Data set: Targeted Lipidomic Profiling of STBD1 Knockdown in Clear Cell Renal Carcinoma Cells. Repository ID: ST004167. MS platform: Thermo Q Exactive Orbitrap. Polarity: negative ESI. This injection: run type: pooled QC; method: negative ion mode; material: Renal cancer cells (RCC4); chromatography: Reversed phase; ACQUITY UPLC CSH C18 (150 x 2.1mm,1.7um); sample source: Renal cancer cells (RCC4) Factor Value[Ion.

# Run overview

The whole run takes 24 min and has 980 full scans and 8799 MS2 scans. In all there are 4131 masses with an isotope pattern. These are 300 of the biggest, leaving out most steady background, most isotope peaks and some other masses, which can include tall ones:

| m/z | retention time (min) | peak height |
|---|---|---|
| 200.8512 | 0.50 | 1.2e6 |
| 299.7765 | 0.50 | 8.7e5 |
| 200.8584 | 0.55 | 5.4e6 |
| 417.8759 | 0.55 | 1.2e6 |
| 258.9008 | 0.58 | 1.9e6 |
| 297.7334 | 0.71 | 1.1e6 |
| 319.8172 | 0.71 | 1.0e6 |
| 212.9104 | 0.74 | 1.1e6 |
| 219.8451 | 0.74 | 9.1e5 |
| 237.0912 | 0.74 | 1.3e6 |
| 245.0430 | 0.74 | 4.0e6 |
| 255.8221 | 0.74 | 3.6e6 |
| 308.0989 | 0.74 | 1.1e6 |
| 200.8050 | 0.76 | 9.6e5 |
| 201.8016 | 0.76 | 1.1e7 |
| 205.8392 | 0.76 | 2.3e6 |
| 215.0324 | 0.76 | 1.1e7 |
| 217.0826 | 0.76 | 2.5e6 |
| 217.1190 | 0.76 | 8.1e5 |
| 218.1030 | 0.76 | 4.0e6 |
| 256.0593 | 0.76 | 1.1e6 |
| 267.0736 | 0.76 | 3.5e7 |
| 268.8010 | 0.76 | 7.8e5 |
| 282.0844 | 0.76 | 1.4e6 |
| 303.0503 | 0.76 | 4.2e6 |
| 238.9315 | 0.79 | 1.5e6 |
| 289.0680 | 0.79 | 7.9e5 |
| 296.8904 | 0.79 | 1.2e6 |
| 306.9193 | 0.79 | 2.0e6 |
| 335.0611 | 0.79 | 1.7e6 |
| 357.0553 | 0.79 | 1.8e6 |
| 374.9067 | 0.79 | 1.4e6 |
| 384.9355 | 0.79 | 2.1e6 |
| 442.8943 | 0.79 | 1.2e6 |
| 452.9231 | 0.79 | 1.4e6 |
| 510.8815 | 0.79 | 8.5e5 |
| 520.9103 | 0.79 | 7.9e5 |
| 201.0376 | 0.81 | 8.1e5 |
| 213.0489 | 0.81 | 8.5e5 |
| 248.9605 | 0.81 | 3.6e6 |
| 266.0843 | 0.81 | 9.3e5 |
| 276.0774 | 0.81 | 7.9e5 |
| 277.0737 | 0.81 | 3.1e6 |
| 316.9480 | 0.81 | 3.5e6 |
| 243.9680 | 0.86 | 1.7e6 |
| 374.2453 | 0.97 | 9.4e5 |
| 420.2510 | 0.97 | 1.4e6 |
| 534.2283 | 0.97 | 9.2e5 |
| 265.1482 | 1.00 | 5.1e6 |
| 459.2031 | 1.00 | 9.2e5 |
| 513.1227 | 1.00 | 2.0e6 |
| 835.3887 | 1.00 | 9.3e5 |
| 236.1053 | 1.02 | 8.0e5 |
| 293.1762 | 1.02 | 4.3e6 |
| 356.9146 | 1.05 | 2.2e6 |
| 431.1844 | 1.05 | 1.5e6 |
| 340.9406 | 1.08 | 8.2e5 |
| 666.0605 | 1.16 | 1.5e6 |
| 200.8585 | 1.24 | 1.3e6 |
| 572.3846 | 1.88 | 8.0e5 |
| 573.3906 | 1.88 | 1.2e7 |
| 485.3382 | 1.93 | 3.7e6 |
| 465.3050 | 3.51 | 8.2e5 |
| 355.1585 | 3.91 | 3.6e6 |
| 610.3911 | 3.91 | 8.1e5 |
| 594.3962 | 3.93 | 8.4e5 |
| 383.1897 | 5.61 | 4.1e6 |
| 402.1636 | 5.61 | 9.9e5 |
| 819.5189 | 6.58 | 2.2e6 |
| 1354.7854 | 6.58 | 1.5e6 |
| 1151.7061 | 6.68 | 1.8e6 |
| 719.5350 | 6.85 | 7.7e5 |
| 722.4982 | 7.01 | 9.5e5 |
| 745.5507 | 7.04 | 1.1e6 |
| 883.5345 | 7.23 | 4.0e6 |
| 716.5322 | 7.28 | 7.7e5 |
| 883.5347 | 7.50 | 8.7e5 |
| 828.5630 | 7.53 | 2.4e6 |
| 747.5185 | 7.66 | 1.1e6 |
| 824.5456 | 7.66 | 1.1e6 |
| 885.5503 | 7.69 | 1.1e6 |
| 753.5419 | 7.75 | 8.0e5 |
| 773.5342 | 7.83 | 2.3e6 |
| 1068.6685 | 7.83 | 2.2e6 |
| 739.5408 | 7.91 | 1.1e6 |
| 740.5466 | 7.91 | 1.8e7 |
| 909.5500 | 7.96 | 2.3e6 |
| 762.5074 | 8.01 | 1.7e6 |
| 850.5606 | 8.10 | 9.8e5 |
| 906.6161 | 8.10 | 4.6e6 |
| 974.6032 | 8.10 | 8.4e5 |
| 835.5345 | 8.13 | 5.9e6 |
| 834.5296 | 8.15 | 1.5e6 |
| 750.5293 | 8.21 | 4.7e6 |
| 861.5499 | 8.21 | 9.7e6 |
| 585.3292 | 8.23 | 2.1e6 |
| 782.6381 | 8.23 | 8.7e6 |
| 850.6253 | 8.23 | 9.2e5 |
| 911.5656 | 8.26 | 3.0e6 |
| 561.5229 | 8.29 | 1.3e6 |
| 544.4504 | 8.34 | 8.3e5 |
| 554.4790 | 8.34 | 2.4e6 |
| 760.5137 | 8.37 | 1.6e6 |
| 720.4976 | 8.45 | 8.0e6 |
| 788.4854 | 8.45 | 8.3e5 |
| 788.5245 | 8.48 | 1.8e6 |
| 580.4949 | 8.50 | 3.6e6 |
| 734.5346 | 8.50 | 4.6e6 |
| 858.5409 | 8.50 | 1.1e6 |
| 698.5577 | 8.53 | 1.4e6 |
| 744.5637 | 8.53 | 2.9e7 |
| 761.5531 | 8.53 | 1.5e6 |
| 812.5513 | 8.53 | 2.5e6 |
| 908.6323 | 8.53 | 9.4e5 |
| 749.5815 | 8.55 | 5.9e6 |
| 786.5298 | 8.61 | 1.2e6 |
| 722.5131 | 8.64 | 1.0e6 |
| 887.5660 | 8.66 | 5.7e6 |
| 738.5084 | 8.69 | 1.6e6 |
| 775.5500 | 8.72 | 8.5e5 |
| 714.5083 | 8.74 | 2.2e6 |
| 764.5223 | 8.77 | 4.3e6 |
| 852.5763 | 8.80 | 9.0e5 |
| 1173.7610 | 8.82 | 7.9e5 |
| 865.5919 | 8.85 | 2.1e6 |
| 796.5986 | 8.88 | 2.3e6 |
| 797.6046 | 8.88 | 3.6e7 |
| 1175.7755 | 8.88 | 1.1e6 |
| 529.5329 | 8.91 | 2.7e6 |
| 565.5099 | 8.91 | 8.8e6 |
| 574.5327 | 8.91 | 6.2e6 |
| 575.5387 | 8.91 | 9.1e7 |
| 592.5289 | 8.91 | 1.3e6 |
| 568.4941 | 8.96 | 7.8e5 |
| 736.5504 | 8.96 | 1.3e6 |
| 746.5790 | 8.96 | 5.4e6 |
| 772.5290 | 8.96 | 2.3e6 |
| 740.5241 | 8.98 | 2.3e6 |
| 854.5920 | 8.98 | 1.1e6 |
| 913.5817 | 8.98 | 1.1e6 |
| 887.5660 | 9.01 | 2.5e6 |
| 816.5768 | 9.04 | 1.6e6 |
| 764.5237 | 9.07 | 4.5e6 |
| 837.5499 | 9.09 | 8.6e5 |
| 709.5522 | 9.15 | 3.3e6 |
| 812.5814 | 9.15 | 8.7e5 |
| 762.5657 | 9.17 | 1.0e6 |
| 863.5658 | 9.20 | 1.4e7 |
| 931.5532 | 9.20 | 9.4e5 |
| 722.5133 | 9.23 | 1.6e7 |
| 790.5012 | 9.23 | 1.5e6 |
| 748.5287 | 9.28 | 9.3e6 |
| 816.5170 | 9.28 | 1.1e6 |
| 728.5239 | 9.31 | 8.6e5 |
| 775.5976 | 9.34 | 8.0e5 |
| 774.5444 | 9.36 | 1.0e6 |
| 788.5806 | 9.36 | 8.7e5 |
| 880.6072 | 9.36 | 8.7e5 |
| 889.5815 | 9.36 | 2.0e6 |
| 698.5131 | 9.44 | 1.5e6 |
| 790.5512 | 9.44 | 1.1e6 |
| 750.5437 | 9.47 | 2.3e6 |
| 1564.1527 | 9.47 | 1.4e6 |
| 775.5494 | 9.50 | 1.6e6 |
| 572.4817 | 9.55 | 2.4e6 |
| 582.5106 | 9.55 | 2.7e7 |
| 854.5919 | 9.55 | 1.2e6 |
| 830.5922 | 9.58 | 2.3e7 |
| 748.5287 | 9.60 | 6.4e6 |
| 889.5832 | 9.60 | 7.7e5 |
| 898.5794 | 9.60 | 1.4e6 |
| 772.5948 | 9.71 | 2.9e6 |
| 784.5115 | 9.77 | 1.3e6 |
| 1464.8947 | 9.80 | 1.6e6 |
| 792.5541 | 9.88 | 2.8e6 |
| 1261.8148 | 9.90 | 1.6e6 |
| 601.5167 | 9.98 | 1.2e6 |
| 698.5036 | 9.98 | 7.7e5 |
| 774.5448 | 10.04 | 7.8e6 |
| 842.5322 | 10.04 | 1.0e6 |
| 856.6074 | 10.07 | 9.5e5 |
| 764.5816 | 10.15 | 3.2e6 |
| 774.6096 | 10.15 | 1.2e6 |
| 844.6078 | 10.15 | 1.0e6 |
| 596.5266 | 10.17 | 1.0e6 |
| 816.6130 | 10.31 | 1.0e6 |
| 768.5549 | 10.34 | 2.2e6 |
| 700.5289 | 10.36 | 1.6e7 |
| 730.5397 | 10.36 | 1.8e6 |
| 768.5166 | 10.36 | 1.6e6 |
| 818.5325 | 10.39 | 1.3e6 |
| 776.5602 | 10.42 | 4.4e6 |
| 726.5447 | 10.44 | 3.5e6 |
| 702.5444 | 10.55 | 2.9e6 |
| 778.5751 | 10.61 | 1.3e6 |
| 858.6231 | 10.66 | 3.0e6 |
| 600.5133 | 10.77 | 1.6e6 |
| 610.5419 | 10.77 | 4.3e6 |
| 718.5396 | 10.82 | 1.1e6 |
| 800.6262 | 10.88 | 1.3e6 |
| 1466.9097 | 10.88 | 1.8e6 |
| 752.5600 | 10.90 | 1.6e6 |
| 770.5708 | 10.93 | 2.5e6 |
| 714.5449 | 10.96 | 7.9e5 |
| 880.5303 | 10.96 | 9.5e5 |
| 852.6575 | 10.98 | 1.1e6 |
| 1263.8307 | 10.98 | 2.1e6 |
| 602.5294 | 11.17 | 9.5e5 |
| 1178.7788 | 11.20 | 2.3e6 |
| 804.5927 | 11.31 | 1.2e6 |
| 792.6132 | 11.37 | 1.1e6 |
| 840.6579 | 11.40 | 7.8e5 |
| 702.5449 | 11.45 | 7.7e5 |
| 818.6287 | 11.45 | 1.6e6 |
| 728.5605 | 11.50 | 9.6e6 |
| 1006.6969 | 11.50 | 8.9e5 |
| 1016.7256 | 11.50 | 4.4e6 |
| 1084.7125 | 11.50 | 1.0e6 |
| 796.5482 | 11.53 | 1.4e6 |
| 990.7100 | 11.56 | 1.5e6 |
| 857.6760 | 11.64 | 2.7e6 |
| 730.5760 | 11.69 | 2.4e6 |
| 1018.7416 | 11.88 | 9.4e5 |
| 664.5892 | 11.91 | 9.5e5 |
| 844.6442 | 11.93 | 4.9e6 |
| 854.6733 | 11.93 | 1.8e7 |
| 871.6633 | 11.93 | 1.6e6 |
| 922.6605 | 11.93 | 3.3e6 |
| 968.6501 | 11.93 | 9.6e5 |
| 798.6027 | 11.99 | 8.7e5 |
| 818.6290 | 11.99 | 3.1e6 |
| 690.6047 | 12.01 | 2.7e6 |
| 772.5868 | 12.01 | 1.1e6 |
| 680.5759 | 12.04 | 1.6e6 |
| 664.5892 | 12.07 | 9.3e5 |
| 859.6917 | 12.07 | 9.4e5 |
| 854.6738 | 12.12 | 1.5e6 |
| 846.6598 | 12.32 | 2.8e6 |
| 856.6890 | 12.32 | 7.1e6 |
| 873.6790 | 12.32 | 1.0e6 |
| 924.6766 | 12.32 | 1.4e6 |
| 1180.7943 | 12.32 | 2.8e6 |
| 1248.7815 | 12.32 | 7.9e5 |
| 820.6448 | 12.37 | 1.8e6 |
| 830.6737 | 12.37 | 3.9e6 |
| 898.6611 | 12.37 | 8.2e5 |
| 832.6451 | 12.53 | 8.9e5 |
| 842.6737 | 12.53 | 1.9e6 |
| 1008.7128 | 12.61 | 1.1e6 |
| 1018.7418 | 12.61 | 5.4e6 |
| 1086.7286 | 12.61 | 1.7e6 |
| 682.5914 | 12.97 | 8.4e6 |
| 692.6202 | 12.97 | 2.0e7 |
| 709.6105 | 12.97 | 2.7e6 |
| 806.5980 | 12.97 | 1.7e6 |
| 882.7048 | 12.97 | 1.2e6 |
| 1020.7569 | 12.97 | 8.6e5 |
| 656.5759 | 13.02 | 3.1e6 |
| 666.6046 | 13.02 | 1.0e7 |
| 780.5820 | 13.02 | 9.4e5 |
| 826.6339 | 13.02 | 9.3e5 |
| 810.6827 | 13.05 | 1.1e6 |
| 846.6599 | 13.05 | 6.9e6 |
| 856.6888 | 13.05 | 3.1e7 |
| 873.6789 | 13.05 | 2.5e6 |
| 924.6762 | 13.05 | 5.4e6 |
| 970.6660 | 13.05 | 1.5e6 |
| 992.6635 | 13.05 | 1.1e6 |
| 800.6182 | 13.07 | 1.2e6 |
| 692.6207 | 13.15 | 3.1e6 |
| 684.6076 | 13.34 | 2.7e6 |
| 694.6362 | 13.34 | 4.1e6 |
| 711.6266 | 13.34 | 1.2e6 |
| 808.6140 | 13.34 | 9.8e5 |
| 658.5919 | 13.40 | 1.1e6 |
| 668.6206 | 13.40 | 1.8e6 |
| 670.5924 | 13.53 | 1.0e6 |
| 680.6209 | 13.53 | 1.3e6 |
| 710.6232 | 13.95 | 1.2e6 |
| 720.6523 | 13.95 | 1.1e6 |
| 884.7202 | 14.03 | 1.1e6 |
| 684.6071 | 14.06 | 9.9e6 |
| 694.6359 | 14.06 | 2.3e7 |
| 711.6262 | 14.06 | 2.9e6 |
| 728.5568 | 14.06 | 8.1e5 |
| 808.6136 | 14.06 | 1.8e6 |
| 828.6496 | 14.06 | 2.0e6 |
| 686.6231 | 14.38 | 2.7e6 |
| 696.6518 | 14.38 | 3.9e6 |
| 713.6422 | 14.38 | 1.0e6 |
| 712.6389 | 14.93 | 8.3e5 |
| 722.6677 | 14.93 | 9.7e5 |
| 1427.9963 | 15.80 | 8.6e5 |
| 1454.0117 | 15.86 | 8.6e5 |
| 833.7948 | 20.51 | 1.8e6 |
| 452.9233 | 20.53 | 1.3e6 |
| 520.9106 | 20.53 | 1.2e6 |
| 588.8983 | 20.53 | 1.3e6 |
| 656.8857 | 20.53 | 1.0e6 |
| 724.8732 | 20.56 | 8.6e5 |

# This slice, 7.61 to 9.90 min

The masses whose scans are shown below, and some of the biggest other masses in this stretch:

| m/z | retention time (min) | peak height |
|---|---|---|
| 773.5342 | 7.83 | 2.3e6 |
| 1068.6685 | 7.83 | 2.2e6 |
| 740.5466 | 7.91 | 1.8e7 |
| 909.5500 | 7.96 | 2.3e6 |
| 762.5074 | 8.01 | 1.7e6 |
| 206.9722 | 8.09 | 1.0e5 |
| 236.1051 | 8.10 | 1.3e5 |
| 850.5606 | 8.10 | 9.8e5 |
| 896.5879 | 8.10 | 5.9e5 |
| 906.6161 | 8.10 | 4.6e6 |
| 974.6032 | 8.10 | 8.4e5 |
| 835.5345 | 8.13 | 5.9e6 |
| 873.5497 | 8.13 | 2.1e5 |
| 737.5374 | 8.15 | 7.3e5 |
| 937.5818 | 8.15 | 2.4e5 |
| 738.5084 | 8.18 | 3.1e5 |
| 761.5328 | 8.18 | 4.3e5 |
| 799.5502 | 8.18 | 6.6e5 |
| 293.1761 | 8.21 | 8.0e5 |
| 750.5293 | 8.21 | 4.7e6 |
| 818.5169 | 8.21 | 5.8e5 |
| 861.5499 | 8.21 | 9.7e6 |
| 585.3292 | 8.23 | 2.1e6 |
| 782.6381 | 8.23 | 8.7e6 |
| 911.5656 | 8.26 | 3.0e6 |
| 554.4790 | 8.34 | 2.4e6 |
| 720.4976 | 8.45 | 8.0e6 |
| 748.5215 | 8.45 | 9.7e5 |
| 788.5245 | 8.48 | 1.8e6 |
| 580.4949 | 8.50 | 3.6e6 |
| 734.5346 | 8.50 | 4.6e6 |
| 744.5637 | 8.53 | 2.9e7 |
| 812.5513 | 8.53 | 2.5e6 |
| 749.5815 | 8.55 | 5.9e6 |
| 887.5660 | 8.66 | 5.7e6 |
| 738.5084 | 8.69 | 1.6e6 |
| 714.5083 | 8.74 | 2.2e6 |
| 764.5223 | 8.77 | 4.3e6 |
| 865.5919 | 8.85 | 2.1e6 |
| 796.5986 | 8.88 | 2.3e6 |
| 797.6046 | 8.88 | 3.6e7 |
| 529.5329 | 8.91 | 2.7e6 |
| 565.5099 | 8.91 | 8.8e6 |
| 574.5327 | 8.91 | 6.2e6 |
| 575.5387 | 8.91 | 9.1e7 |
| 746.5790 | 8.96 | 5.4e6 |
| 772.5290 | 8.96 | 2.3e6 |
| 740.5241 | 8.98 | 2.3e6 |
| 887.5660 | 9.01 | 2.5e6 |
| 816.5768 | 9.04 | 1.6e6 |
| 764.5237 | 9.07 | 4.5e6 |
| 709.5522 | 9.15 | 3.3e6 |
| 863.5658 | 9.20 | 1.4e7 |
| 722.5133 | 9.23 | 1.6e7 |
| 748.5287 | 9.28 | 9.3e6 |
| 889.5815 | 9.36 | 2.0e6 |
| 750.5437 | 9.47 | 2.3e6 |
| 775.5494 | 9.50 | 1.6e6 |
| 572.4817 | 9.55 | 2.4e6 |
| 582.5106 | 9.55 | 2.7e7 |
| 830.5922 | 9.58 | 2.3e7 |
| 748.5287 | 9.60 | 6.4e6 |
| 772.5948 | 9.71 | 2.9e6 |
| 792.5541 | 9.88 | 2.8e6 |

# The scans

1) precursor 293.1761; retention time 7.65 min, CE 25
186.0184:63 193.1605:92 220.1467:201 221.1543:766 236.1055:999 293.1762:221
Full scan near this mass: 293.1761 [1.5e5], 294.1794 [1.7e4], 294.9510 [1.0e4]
Ion C17H25O4-, likely [M-H]- of C17H26O4; structure open. Estimated probability 0.98.
Peak assignments: m/z 193.1605 C13H21O- | m/z 220.1467 C14H20O2-• | m/z 221.1543 C14H21O2- (C3H4O2 lost) | m/z 236.1055 C13H16O4-• | m/z 293.1762 precursor
Ranked candidates for C17H26O4 [M-H]-: CC(C)(C)C1=CC(O)(CCC(=O)O)C=C(C(C)(C)C)C1=O, p=37% | CCOC(=O)C1=CC(O)(C(C)(C)C)C(=O)C(C(C)(C)C)=C1, p=4% | (3,5-ditert-butyl-4-hydroxyphenyl) 3-hydroxypropanoate, CC(C)(C)c1cc(OC(=O)CCO)cc(C(C)(C)C)c1O, p=4% | something else, p=55%

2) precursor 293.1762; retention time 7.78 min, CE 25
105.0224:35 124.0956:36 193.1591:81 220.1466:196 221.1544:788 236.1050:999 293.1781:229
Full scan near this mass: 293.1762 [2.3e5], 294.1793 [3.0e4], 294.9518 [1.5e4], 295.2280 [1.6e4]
The ion is C17H25O4-. Estimated probability 1.00.
Peak assignments: m/z 193.1591 C13H21O- | m/z 220.1466 C14H20O2-• | m/z 221.1544 C14H21O2- (C3H4O2 lost) | m/z 236.1050 C13H16O4-• | m/z 293.1781 precursor

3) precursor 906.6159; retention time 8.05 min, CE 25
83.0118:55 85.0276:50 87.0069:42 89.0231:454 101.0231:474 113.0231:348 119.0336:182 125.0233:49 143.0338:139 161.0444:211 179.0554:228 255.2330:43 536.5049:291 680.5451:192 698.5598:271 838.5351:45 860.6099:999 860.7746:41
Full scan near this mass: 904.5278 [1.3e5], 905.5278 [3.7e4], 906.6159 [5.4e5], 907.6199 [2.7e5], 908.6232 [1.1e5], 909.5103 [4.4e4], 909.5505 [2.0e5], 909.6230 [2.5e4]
The ion is C47H88NO15-.

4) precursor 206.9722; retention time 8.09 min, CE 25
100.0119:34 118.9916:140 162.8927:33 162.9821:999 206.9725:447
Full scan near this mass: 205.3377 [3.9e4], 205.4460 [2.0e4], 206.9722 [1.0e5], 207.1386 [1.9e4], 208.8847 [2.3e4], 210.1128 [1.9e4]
Likely inorganic or metal-containing ion. Estimated probability 0.80.

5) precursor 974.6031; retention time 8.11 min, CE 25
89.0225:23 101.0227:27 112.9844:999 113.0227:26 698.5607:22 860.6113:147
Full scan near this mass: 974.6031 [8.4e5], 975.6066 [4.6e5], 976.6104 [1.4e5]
Elutes with scan 3, and the two masses fit one molecule, C46H87NO13, as [M+HCOO]- there and [M+HCOO+HCOONa]- here. Going by this scan only: Ion formula probably C48H87F3NO15-. This ion alone may not settle the call.

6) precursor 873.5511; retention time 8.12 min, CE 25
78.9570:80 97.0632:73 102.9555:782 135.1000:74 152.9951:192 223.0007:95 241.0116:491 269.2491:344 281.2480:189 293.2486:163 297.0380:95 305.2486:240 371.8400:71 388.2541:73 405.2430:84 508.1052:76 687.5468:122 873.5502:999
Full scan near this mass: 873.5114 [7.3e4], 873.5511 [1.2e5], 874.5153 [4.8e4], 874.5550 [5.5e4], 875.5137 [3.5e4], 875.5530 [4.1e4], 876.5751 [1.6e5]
[M-H]- of PI 37:3, C46H83O13P (rule-based lipid annotation).
Peak assignments: m/z 152.9951 C3H6O5P- | m/z 223.0007 C6H8O7P- | m/z 241.0116 C6H10O8P- | m/z 269.2491 C17H33O2- | m/z 281.2480 C18H33O2- | m/z 293.2486 C19H33O2- | m/z 297.0380 C9H14O9P- | m/z 305.2486 C20H33O2- | m/z 405.2430 C27H33O3- | m/z 687.5468 C43H76O4P- | m/z 873.5502 precursor

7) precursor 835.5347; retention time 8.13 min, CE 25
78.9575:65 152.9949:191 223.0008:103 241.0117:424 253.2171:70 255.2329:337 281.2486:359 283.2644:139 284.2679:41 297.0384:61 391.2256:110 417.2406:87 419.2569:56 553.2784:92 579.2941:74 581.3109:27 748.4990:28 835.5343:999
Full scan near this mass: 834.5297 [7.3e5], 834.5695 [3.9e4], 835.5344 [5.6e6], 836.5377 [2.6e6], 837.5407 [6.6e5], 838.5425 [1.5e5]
PI 16:0_18:1, C43H81O13P, [M-H]-; phosphatidylinositol by its class-specific fragments. Double-bond positions are not determined.
Peak assignments: m/z 152.9949 C3H6O5P- | m/z 223.0008 C6H8O7P- | m/z 241.0117 C6H10O8P- | m/z 253.2171 C16H29O2- | m/z 255.2329 C16H31O2- | m/z 281.2486 C18H33O2- | m/z 283.2644 C18H35O2- | m/z 297.0384 C9H14O9P- | m/z 391.2256 C19H36O6P- | m/z 417.2406 C21H38O6P- | m/z 419.2569 C21H40O6P- | m/z 553.2784 C25H46O11P- | m/z 579.2941 C27H48O11P- | m/z 581.3109 C27H50O11P- | m/z 835.5343 precursor

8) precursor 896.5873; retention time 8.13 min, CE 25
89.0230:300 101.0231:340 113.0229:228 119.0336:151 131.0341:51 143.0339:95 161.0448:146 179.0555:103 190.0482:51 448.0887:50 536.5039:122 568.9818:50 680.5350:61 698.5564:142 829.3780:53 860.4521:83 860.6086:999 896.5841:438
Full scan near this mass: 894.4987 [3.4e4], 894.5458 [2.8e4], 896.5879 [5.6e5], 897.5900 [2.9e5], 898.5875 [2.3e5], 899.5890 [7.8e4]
Appears at about the same time as scan 3, and the two masses fit one molecule, C46H87NO13, as [M+HCOO]- there and [M+Cl]- here. The ion is then C46H87ClNO13-.
Peak assignments: m/z 131.0341 C5H7O4- | m/z 143.0339 C6H7O4- | m/z 161.0448 C6H9O5- | m/z 179.0555 C6H11O6- | m/z 536.5039 C34H66NO3- | m/z 698.5564 C40H76NO8- | m/z 860.6086 C46H86NO13- (HCl lost) | m/z 896.5841 precursor

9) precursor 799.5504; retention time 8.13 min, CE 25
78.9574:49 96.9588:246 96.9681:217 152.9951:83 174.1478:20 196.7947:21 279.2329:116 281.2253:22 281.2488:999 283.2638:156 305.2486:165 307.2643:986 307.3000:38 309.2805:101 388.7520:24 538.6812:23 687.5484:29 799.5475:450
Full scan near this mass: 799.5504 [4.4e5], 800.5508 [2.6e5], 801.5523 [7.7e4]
phosphatidylglycerol (or its isomer BMP); PG 18:1_20:2; C44H81O10P; [M-H]-. Chain lengths come from the fragments; sn-positions and double-bond positions are open.
Peak assignments: m/z 152.9951 C3H6O5P- | m/z 279.2329 C18H31O2- | m/z 281.2488 C18H33O2- | m/z 283.2638 C18H35O2- | m/z 305.2486 C20H33O2- | m/z 307.2643 C20H35O2- | m/z 309.2805 C20H37O2- | m/z 799.5475 precursor

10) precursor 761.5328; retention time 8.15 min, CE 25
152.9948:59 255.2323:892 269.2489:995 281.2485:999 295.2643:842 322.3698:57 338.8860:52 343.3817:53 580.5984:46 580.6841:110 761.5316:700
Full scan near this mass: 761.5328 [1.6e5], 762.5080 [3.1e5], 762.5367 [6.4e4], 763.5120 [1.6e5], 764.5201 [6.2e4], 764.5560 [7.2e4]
Fragments are those of a phosphatidylglycerol (or its isomer BMP). Mass fits PG 35:1, C41H79O10P, as [M-H]-. Only the total of carbons and double bonds is known.
Peak assignments: m/z 152.9948 C3H6O5P- | m/z 255.2323 C16H31O2- | m/z 269.2489 C17H33O2- | m/z 281.2485 C18H33O2- | m/z 295.2643 C19H35O2- | m/z 761.5316 precursor

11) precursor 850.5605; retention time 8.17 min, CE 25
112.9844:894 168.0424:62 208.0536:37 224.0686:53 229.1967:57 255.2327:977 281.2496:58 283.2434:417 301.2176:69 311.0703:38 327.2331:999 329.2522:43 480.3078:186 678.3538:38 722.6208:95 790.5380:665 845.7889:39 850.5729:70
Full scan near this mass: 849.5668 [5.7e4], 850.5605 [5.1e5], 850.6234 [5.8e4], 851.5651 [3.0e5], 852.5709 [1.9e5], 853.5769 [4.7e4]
[M+HCOO]- of PC 16:0_22:6, C46H80NO8P (rule-based lipid annotation).
Peak assignments: m/z 168.0424 C4H11NO4P- | m/z 224.0686 C7H15NO5P- | m/z 229.1967 C17H25- | m/z 255.2327 C16H31O2- | m/z 283.2434 C21H31- | m/z 301.2176 C20H29O2- | m/z 327.2331 C22H31O2- | m/z 480.3078 C27H44O7-• | m/z 790.5380 C45H77NO8P- (C2H4O2 lost)

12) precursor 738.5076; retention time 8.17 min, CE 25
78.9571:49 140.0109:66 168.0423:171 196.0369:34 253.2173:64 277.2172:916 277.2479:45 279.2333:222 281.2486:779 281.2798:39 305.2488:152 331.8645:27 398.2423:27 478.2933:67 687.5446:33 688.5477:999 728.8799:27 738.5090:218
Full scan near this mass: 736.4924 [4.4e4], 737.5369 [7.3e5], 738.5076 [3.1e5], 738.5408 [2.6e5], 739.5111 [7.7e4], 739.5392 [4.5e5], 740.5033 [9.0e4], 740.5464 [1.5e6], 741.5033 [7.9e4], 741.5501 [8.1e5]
Fragments are those of a phosphatidylethanolamine. Mass fits PE 18:1_18:3, C41H74NO8P, as [M-H]-.
Peak assignments: m/z 140.0109 C2H7NO4P- | m/z 168.0423 C4H11NO4P- | m/z 253.2173 C16H29O2- | m/z 277.2172 C18H29O2- | m/z 279.2333 C18H31O2- | m/z 281.2486 C18H33O2- | m/z 305.2488 C20H33O2- | m/z 478.2933 C23H45NO7P- | m/z 738.5090 precursor

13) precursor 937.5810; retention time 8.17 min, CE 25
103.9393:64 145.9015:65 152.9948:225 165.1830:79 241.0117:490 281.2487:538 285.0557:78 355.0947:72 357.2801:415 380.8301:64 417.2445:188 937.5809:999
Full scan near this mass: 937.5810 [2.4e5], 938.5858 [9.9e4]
[M-H]- of PI 18:1_24:5, C51H87O13P (rule-based lipid annotation). Chain lengths come from the fragments; sn-positions and double-bond positions are open.
Peak assignments: m/z 152.9948 C3H6O5P- | m/z 241.0117 C6H10O8P- | m/z 281.2487 C18H33O2- | m/z 355.0947 C16H20O7P- | m/z 357.2801 C24H37O2- | m/z 417.2445 C28H33O3- | m/z 937.5809 precursor

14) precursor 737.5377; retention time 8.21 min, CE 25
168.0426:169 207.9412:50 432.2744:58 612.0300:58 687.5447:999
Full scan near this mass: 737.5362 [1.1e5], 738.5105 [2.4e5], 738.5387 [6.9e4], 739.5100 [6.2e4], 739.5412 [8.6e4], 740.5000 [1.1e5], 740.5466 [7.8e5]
Formula candidates: C39H79ClN2O6P-, score 0.21.

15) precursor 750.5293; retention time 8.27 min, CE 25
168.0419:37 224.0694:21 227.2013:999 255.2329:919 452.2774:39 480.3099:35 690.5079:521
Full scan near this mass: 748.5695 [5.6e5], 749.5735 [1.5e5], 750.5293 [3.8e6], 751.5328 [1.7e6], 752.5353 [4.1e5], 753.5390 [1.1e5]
Lipid: PC 14:0_16:0 (C38H76NO8P, [M+HCOO]-).
Peak assignments: m/z 227.2013 C14H27O2- | m/z 255.2329 C16H31O2- | m/z 690.5079 C37H73NO8P- (C2H4O2 lost)

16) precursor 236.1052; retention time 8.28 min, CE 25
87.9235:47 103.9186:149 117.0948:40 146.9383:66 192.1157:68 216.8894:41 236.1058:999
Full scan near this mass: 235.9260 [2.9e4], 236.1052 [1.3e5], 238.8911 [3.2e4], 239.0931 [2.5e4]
Likely inorganic or metal-containing ion. Estimated probability 0.80.

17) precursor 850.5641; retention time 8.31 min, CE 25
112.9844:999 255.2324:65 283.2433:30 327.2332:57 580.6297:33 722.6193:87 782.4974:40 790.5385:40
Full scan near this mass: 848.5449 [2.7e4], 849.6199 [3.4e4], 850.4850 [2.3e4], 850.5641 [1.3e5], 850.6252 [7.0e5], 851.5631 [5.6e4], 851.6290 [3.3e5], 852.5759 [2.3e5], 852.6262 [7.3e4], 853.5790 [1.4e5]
Ion formula probably C47H81NO10P-. A better scan would help confirm this. Some main peaks are unassigned, so the spectrum may be mixed. The spectrum may be mixed.

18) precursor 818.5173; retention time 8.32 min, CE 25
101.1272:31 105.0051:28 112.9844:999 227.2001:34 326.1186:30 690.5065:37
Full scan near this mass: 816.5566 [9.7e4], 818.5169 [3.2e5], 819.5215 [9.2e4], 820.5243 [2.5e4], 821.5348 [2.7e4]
Appears at about the same time as scan 15, and the two masses fit one molecule, C38H76NO8P, as [M+HCOO]- there and [M+HCOO+HCOONa]- here. That would make the ion C40H78NNaO12P-.

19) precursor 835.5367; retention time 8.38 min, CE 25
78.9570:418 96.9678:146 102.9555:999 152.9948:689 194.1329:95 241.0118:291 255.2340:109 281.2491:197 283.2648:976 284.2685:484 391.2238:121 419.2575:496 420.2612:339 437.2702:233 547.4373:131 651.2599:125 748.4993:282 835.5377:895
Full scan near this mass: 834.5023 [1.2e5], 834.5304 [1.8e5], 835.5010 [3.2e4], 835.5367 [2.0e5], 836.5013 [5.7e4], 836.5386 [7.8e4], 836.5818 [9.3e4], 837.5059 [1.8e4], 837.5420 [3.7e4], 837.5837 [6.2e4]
The ion is C43H80O13P-.

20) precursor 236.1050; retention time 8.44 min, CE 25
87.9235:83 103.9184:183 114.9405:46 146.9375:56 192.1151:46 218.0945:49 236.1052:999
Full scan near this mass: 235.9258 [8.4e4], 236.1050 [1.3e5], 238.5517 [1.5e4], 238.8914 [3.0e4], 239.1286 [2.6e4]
Likely inorganic or metal-containing ion. Estimated probability 0.80.

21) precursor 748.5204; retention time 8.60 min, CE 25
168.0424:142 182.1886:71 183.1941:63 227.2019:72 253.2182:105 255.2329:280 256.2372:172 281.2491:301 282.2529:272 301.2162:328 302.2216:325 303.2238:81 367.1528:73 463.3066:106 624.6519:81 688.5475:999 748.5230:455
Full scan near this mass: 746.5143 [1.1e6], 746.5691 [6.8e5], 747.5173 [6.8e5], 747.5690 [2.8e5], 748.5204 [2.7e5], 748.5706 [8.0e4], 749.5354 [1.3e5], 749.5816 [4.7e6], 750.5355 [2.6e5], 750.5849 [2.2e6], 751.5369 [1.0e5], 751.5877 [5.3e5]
Ion formula probably C40H76O10P-. What was isolated is the M+1 isotope of that ion.

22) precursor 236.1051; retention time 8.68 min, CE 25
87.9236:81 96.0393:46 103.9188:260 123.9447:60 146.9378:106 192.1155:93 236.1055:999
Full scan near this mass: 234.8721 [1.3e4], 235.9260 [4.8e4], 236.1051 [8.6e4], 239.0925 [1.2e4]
Likely inorganic or metal-containing ion. Estimated probability 0.80.

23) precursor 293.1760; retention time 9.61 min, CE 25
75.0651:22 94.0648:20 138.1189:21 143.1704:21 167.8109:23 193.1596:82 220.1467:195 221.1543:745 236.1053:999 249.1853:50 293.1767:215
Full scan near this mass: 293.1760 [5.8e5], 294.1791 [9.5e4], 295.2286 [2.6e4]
The ion is C17H25O4-. Estimated probability 1.00.
Peak assignments: m/z 193.1596 C13H21O- | m/z 220.1467 C14H20O2-• | m/z 221.1543 C14H21O2- (C3H4O2 lost) | m/z 236.1053 C13H16O4-• | m/z 249.1853 C16H25O2- (CO2 lost) | m/z 293.1767 precursor

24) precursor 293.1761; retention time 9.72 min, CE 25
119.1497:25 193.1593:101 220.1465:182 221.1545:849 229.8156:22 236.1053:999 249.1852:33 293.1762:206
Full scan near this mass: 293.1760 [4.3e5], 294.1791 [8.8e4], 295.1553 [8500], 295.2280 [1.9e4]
The ion is C17H25O4-. Estimated probability 1.00.
Peak assignments: m/z 193.1593 C13H21O- | m/z 220.1465 C14H20O2-• | m/z 221.1545 C14H21O2- (C3H4O2 lost) | m/z 236.1053 C13H16O4-• | m/z 293.1762 precursor

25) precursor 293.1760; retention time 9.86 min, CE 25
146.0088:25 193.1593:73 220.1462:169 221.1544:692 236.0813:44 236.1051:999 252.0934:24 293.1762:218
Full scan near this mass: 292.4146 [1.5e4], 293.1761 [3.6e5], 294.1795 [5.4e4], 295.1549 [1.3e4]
The ion is C17H25O4-. Estimated probability 1.00.
Peak assignments: m/z 193.1593 C13H21O- | m/z 220.1462 C14H20O2-• | m/z 221.1544 C14H21O2- (C3H4O2 lost) | m/z 236.1051 C13H16O4-• | m/z 293.1762 precursor

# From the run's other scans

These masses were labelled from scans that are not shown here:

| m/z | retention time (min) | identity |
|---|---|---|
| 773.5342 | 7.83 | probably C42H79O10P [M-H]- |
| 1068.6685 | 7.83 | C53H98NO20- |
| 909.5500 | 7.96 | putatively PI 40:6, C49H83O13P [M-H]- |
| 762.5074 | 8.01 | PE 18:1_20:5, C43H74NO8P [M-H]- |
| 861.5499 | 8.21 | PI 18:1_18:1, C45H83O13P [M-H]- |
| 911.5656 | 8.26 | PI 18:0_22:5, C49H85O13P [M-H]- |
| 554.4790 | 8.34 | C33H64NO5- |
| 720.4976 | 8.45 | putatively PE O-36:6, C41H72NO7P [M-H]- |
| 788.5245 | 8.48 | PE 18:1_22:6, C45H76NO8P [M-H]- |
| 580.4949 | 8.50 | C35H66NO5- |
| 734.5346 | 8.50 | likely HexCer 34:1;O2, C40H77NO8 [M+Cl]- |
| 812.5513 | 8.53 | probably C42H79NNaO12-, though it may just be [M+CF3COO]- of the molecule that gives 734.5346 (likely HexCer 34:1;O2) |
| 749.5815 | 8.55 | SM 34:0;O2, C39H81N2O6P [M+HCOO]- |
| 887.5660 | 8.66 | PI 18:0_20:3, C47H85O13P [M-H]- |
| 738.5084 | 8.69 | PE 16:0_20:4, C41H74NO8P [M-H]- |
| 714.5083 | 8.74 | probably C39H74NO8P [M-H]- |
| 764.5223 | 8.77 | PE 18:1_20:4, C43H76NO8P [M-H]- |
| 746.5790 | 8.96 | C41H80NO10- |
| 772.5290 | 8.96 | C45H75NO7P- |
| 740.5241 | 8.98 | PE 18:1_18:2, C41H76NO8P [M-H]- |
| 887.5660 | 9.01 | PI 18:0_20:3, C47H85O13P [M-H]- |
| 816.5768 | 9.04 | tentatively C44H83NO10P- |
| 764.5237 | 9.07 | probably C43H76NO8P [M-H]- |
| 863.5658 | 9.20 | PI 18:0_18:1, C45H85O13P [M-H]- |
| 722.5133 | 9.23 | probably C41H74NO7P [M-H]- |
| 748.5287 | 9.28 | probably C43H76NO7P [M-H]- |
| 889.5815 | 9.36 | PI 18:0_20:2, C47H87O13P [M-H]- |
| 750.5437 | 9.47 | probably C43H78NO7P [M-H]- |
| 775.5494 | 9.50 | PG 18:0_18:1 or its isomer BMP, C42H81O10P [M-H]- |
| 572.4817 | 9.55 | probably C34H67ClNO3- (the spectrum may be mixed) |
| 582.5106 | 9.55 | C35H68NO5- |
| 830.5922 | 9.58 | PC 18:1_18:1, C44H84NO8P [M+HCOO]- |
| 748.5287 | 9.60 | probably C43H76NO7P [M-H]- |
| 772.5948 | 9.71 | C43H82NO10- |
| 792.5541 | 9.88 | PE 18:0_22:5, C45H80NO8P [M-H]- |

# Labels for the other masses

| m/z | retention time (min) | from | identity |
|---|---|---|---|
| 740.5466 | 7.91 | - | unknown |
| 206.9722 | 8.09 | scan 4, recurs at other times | probably an inorganic or metal-containing ion (perhaps background, or a peak's tail) |
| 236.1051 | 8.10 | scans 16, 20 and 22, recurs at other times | probably an inorganic or metal-containing ion (perhaps background, or a peak's tail) |
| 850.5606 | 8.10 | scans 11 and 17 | PC 16:0_22:6, C46H80NO8P [M+HCOO]- |
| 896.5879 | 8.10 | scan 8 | probably C46H87NO13 [M+Cl]- |
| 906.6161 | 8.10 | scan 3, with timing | probably [M+HCOO]- of the molecule that gives 896.5879 (C46H87NO13) |
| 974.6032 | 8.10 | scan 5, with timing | probably [M+CF3COO]- of the molecule that gives 896.5879 (C46H87NO13) |
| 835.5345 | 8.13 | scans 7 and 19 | PI 16:0_18:1, C43H81O13P [M-H]- |
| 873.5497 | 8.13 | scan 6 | PI 37:3, C46H83O13P [M-H]- |
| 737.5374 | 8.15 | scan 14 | unknown |
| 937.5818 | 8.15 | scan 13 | PI 18:1_24:5, C51H87O13P [M-H]- |
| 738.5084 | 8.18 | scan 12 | PE 18:1_18:3, C41H74NO8P [M-H]- |
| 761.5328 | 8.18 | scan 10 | PG 35:1 or its isomer BMP, C41H79O10P [M-H]- |
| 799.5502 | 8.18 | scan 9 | PG 18:1_20:2 or its isomer BMP, C44H81O10P [M-H]- |
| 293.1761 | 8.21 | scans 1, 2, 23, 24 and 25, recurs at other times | probably C17H26O4 [M-H]- (perhaps background, or a peak's tail) |
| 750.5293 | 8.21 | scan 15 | PC 14:0_16:0, C38H76NO8P [M+HCOO]- |
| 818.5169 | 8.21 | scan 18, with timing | probably [M+HCOO+HCOONa]- of the molecule that gives 750.5293 (PC 14:0_16:0) |
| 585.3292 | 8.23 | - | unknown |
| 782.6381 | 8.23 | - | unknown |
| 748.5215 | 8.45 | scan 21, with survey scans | probably an isotope peak of 747.5180 |
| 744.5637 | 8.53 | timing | probably [M+HCOO]- of the molecule that gives 734.5346 (likely HexCer 34:1;O2) |
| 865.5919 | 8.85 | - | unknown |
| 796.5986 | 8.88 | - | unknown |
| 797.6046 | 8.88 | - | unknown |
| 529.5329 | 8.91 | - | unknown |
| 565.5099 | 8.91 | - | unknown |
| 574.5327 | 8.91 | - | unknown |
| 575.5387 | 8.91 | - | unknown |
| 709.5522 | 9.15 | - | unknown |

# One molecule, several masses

- At 8.10 min, 3 masses probably come from one molecule, C46H87NO13: 896.5879 [M+Cl]-, 906.6161 [M+HCOO]- and 974.6032 [M+CF3COO]-.
- At 8.21 min, 2 masses probably come from one molecule, PC 14:0_16:0 (C38H76NO8P): 750.5293 [M+HCOO]- and 818.5169 [M+HCOO+HCOONa]-.
- At 8.50 min, 2 masses probably come from one molecule, likely HexCer 34:1;O2 (C40H77NO8): 734.5346 [M+Cl]- and 744.5637 [M+HCOO]-.